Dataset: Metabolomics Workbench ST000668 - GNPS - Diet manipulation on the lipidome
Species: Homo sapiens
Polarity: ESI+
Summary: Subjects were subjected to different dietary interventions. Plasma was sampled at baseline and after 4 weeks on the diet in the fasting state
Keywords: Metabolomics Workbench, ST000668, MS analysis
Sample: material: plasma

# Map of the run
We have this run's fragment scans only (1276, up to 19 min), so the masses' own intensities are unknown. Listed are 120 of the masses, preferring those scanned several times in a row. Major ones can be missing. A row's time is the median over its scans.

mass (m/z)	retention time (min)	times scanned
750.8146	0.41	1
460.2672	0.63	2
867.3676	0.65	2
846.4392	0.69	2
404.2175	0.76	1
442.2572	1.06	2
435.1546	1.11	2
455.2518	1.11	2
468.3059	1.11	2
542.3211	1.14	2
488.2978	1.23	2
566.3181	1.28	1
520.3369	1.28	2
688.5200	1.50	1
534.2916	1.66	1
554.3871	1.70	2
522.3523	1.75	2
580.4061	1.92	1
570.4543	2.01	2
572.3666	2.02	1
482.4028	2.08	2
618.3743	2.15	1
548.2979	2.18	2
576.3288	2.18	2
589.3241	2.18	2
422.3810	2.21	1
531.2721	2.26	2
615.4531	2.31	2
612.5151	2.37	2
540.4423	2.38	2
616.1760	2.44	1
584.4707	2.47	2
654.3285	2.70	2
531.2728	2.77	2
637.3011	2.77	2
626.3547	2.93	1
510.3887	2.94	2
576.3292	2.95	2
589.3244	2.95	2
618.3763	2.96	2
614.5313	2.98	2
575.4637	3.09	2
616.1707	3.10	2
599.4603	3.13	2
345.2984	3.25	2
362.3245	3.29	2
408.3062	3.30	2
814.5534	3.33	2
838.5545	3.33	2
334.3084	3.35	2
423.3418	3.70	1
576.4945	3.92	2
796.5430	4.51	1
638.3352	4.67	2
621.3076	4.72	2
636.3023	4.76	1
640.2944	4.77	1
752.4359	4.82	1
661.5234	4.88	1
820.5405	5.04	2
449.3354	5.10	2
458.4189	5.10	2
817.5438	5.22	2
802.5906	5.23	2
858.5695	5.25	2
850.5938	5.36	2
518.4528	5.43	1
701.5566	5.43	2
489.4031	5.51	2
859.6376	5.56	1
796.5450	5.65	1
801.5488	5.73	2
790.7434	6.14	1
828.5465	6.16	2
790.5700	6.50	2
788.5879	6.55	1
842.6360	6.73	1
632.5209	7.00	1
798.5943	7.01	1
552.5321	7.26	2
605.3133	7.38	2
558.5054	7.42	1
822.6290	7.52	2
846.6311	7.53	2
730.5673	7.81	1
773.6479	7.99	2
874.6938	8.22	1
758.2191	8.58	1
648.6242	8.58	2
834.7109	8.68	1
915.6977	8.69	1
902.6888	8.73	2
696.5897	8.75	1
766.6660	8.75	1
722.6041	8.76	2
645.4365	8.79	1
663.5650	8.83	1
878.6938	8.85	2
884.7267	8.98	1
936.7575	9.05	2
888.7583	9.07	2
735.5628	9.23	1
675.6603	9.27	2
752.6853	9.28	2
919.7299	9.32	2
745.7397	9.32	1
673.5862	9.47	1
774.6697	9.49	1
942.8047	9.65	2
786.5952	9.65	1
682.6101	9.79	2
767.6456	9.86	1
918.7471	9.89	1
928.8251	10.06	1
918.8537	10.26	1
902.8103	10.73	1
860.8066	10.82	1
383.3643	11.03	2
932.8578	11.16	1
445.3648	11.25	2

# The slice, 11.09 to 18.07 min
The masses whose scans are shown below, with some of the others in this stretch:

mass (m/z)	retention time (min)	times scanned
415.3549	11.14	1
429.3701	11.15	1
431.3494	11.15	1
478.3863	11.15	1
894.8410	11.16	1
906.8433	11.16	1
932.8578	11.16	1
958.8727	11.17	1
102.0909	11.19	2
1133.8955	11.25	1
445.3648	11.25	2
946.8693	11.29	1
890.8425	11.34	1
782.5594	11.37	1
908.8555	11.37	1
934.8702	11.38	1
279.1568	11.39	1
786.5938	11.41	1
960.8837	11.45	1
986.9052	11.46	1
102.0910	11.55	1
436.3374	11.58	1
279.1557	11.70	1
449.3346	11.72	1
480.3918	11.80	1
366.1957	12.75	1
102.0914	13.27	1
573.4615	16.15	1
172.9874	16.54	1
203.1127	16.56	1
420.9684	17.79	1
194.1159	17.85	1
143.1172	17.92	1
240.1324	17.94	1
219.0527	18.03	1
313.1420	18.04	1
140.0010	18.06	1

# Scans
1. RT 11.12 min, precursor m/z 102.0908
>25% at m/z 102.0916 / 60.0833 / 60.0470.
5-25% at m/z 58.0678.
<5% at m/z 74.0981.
Ion formula probably C5H12NO+.

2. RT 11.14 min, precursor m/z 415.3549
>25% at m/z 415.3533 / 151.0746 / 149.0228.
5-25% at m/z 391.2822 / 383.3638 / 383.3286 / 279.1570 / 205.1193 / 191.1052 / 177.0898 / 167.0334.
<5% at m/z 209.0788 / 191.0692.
Ion formula C28H47O2+; adduct and structure open. A better scan would help confirm this. Some main peaks are unassigned, so the spectrum may be mixed.

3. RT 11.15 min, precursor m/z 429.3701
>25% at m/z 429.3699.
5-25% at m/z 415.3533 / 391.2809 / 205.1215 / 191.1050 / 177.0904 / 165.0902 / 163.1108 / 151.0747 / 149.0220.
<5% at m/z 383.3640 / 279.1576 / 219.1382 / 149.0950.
Ion formula C29H49O2+; adduct and structure open. (p = 0.99). Likely class: Prenol lipids.
Assigned peaks: m/z 149.0950 C10H13O+; m/z 151.0747 C9H11O2+; m/z 163.1108 C11H15O+; m/z 165.0902 C10H13O2+; m/z 177.0904 C11H13O2+; m/z 191.1050 C12H15O2+; m/z 205.1215 C13H17O2+; m/z 219.1382 C14H19O2+; m/z 383.3640 C28H47+ loss of CH2O2; m/z 429.3699 C29H49O2+ (precursor)

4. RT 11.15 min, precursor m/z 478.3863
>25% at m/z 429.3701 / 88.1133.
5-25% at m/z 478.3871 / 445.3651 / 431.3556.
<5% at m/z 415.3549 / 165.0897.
Ion formula probably C29H52NO4+.

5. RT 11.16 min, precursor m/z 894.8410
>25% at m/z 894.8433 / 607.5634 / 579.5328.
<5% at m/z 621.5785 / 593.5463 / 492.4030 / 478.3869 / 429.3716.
Level 3: TG 53:0 | C56H108O6 | [M+NH4]+.
Assigned peaks: m/z 429.3716 C29H49O2+; m/z 478.3869 C29H52NO4+; m/z 579.5328 C37H71O4+; m/z 607.5634 C39H75O4+; m/z 894.8433 C56H112NO6+ (precursor)

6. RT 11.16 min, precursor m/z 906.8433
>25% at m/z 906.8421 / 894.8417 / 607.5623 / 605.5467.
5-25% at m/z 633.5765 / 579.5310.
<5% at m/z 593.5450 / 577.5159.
Ion formula C57H112NO6+; adduct and structure open. (p = 1.00). Likely class: Glycerolipids.
Assigned peaks: m/z 577.5159 C37H69O4+; m/z 579.5310 C37H71O4+; m/z 605.5467 C39H73O4+; m/z 607.5623 C39H75O4+; m/z 633.5765 C41H77O4+; m/z 906.8421 C57H112NO6+ (precursor)

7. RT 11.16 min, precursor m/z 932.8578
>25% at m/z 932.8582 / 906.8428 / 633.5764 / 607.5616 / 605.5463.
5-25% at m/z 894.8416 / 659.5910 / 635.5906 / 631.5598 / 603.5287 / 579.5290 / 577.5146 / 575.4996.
Ion formula C59H114NO6+; adduct and structure open. (p = 0.97). Likely class: Glycerolipids.
Assigned peaks: m/z 575.4996 C37H67O4+; m/z 577.5146 C37H69O4+; m/z 605.5463 C39H73O4+; m/z 607.5616 C39H75O4+; m/z 633.5764 C41H77O4+; m/z 894.8416 C56H112NO6+ loss of C3H2; m/z 906.8428 C57H112NO6+ loss of C2H2; m/z 932.8582 C59H114NO6+ (precursor)

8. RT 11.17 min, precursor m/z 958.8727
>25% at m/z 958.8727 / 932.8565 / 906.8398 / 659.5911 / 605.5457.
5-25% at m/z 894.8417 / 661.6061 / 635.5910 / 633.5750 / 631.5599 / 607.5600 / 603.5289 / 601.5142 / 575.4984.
Ion formula C61H116NO6+; adduct and structure open. A better scan would help confirm this. (p = 0.98).
Assigned peaks: m/z 601.5142 C39H69O4+; m/z 605.5457 C39H73O4+; m/z 894.8417 C56H112NO6+ loss of C5H4; m/z 906.8398 C61H110O4+•; m/z 932.8565 C59H114NO6+ loss of C2H2; m/z 958.8727 C61H116NO6+ (precursor)

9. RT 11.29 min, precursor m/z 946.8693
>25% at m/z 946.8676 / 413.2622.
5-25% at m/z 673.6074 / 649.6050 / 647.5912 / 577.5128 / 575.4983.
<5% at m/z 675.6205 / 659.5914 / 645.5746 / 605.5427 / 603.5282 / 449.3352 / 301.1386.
[M+NH4]+ of TG 57:2, C60H112O6 (rule-based lipid annotation).
Assigned peaks: m/z 673.6074 C44H81O4+; m/z 946.8676 C60H116NO6+ (precursor)

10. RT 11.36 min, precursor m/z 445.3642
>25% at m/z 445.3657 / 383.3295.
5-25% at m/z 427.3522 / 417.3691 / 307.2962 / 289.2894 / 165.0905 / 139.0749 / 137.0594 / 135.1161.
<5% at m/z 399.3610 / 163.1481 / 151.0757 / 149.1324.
Ion formula C29H49O3+; adduct and structure open. (p = 0.98).
Assigned peaks: m/z 135.1161 C10H15+; m/z 137.0594 C8H9O2+; m/z 139.0749 C8H11O2+; m/z 149.1324 C11H17+; m/z 151.0757 C9H11O2+; m/z 163.1481 C12H19+; m/z 165.0905 C10H13O2+; m/z 289.2894 C21H37+ loss of C8H12O3; m/z 383.3295 C27H43O+ loss of C2H6O2; m/z 399.3610 C28H47O+ loss of CH2O2; m/z 445.3657 C29H49O3+ (precursor)

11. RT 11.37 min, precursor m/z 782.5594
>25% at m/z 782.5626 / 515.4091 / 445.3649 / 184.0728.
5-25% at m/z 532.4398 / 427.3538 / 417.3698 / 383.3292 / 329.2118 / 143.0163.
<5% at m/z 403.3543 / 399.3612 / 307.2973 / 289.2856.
Tentatively the lipid PC 34:1 (C42H82NO8P, [M+Na]+). Another ion of the same compound would help confirm this. (p = 0.60).
Assigned peaks: m/z 329.2118 C21H29O3+; m/z 399.3612 C28H47O+; m/z 782.5626 C42H82NNaO8P+ (precursor)

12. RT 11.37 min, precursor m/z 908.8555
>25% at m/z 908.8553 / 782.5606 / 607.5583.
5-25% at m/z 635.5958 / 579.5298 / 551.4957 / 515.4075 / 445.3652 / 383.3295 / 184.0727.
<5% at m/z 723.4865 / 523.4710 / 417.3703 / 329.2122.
Ion formula probably C57H114NO6+.

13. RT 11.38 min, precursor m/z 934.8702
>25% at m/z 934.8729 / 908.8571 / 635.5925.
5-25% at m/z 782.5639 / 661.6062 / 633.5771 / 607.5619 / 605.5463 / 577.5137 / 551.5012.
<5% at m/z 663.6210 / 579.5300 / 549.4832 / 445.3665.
Ion formula C59H116NO6+; adduct and structure open. (p = 0.94). Likely class: Glycerolipids.
Assigned peaks: m/z 445.3665 C29H49O3+; m/z 549.4832 C35H65O4+; m/z 551.5012 C35H67O4+; m/z 579.5300 C37H71O4+; m/z 605.5463 C39H73O4+; m/z 607.5619 C39H75O4+; m/z 633.5771 C41H77O4+; m/z 635.5925 C41H79O4+; m/z 908.8571 C57H114NO6+ loss of C2H2; m/z 934.8729 C59H116NO6+ (precursor)

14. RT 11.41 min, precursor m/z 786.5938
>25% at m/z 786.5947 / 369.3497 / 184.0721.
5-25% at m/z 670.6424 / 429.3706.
Level 3: PC 36:2 | C44H84NO8P | [M+H]+.
Assigned peaks: m/z 184.0721 C5H15NO4P+; m/z 369.3497 C27H45+; m/z 429.3706 C29H49O2+; m/z 786.5947 C44H85NO8P+ (precursor)

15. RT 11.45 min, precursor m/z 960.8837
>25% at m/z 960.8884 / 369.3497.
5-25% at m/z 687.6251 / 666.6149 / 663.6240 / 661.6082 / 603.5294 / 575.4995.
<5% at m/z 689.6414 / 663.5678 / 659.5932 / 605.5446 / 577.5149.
Ion formula probably C61H118NO6+.
Assigned peaks: m/z 369.3497 C27H45+; m/z 575.4995 C37H67O4+; m/z 577.5149 C37H69O4+; m/z 659.5932 C43H79O4+; m/z 661.6082 C43H81O4+; m/z 663.6240 C43H83O4+; m/z 687.6251 C45H83O4+; m/z 960.8884 C61H118NO6+ (precursor)

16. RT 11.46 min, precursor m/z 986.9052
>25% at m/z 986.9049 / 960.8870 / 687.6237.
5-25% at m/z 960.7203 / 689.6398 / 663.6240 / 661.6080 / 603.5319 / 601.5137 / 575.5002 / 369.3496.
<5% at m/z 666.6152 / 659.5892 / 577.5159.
triacylglycerol; TG 60:3; C63H116O6; [M+NH4]+.
Assigned peaks: m/z 369.3496 C27H45+; m/z 575.5002 C37H67O4+; m/z 577.5159 C37H69O4+; m/z 603.5319 C39H71O4+; m/z 661.6080 C43H81O4+; m/z 663.6240 C43H83O4+; m/z 687.6237 C45H83O4+; m/z 689.6398 C45H85O4+; m/z 986.9049 C63H120NO6+ (precursor)

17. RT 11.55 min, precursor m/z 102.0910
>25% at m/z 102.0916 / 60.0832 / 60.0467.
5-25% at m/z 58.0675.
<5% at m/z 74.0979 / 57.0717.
Ion formula probably C5H12NO+.

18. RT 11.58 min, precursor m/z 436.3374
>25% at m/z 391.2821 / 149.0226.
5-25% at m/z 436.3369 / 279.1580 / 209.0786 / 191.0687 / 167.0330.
Ion formula probably C26H46NO4+. A better scan would help confirm this. (p = 0.75).
Assigned peaks: m/z 149.0226 C8H5O3+; m/z 167.0330 C8H7O4+; m/z 191.0687 C11H11O3+; m/z 279.1580 C16H23O4+ loss of C10H23N; m/z 391.2821 C24H39O4+ loss of C2H7N; m/z 436.3369 C26H46NO4+ (precursor)

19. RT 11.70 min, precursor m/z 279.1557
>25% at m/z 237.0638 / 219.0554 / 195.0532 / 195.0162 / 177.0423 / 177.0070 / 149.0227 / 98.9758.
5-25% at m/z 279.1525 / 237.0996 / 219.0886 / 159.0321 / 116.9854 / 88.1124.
Ion formula probably C16H23O4+. A better scan would help confirm this. Some main peaks are unassigned, so the spectrum may be mixed.

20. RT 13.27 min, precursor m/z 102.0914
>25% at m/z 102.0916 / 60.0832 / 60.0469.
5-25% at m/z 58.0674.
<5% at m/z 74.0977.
Ion formula probably C5H12NO+.

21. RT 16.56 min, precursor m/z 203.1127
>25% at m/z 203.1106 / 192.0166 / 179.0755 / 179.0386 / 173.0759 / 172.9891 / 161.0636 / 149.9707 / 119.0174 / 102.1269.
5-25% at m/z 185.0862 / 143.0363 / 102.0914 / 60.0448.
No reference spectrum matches. No confident formula. Fragments with one fitting formula: 102.0914 C5H12NO+, 60.0448 C2H6NO+.

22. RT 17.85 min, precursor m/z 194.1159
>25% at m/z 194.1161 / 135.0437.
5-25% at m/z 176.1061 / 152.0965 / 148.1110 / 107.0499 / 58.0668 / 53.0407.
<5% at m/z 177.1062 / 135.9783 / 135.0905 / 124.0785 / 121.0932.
Ion formula probably C11H16NO2+. This spectrum alone may not be enough to confirm it. (p = 0.64).
Assigned peaks: m/z 135.0437 C8H7O2+ loss of C3H9N; m/z 148.1110 C10H14N+ loss of CH2O2; m/z 176.1061 C11H14NO+ loss of H2O; m/z 194.1161 C11H16NO2+ (precursor)

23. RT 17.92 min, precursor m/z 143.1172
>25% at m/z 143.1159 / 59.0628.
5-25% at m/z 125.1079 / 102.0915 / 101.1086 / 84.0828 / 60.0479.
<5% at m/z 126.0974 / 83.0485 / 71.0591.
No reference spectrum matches. No confident formula. Neutral losses: H2O to 125.1079. Fragments with one fitting formula: 102.0915 C5H12NO+.

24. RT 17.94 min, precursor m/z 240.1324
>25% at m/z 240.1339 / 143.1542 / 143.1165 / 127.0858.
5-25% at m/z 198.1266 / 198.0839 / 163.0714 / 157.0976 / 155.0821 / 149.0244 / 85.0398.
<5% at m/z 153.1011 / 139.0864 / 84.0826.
Ion formula probably C11H18N3O3+. (p = 0.53).
Assigned peaks: m/z 85.0398 C3H5N2O+ loss of C8H13NO2; m/z 127.0858 C6H11N2O+ loss of C5H7NO2; m/z 139.0864 C7H11N2O+ loss of C4H7NO2; m/z 143.1165 C7H15N2O+ loss of C4H3NO2; m/z 153.1011 C8H13N2O+ loss of C3H5NO2; m/z 157.0976 C7H13N2O2+ loss of C4H5NO; m/z 240.1339 C11H18N3O3+ (precursor)

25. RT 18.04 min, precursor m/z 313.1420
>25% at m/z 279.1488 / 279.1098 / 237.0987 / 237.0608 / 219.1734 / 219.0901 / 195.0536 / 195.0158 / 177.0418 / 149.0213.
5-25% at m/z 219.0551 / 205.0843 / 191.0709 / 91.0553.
Ion formula probably C19H21O4+. Some main peaks are unassigned, so the spectrum may be mixed.

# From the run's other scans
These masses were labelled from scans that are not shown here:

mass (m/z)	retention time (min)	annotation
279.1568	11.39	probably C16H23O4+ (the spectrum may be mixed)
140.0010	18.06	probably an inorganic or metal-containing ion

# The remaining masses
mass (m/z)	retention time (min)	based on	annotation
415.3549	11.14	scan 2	probably C28H47O2+ (the spectrum may be mixed)
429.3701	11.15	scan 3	C29H49O2+
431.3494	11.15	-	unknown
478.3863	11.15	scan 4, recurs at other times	tentatively C29H52NO4+ (perhaps background, or a peak's tail)
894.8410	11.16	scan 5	TG 53:0, C56H108O6 [M+NH4]+
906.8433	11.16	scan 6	C57H112NO6+
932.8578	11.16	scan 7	C59H114NO6+
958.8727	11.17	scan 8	probably C61H116NO6+
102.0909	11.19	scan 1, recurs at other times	tentatively C5H12NO+ (perhaps background, or a peak's tail)
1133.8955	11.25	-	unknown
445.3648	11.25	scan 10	C29H49O3+
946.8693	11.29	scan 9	TG 57:2, C60H112O6 [M+NH4]+
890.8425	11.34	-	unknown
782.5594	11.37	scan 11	tentatively PC 34:1, C42H82NO8P [M+Na]+
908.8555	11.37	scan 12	tentatively C57H114NO6+
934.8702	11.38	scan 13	C59H116NO6+
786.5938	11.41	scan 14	PC 36:2, C44H84NO8P [M+H]+
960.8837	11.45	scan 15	tentatively C61H118NO6+
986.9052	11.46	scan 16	TG 60:3, C63H116O6 [M+NH4]+
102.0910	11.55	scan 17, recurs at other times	tentatively C5H12NO+ (perhaps background, or a peak's tail)
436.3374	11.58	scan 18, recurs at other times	tentatively C26H46NO4+ (perhaps background, or a peak's tail)
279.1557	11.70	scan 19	tentatively C16H23O4+ (the spectrum may be mixed)
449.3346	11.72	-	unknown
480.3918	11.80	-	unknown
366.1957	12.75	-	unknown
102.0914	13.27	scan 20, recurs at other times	tentatively C5H12NO+ (perhaps background, or a peak's tail)
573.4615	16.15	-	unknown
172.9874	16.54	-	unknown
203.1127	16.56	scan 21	unknown
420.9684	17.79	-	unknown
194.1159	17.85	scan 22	tentatively C11H16NO2+
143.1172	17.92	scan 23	unknown
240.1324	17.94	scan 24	tentatively C11H18N3O3+
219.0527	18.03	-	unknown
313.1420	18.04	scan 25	tentatively C19H21O4+ (the spectrum may be mixed)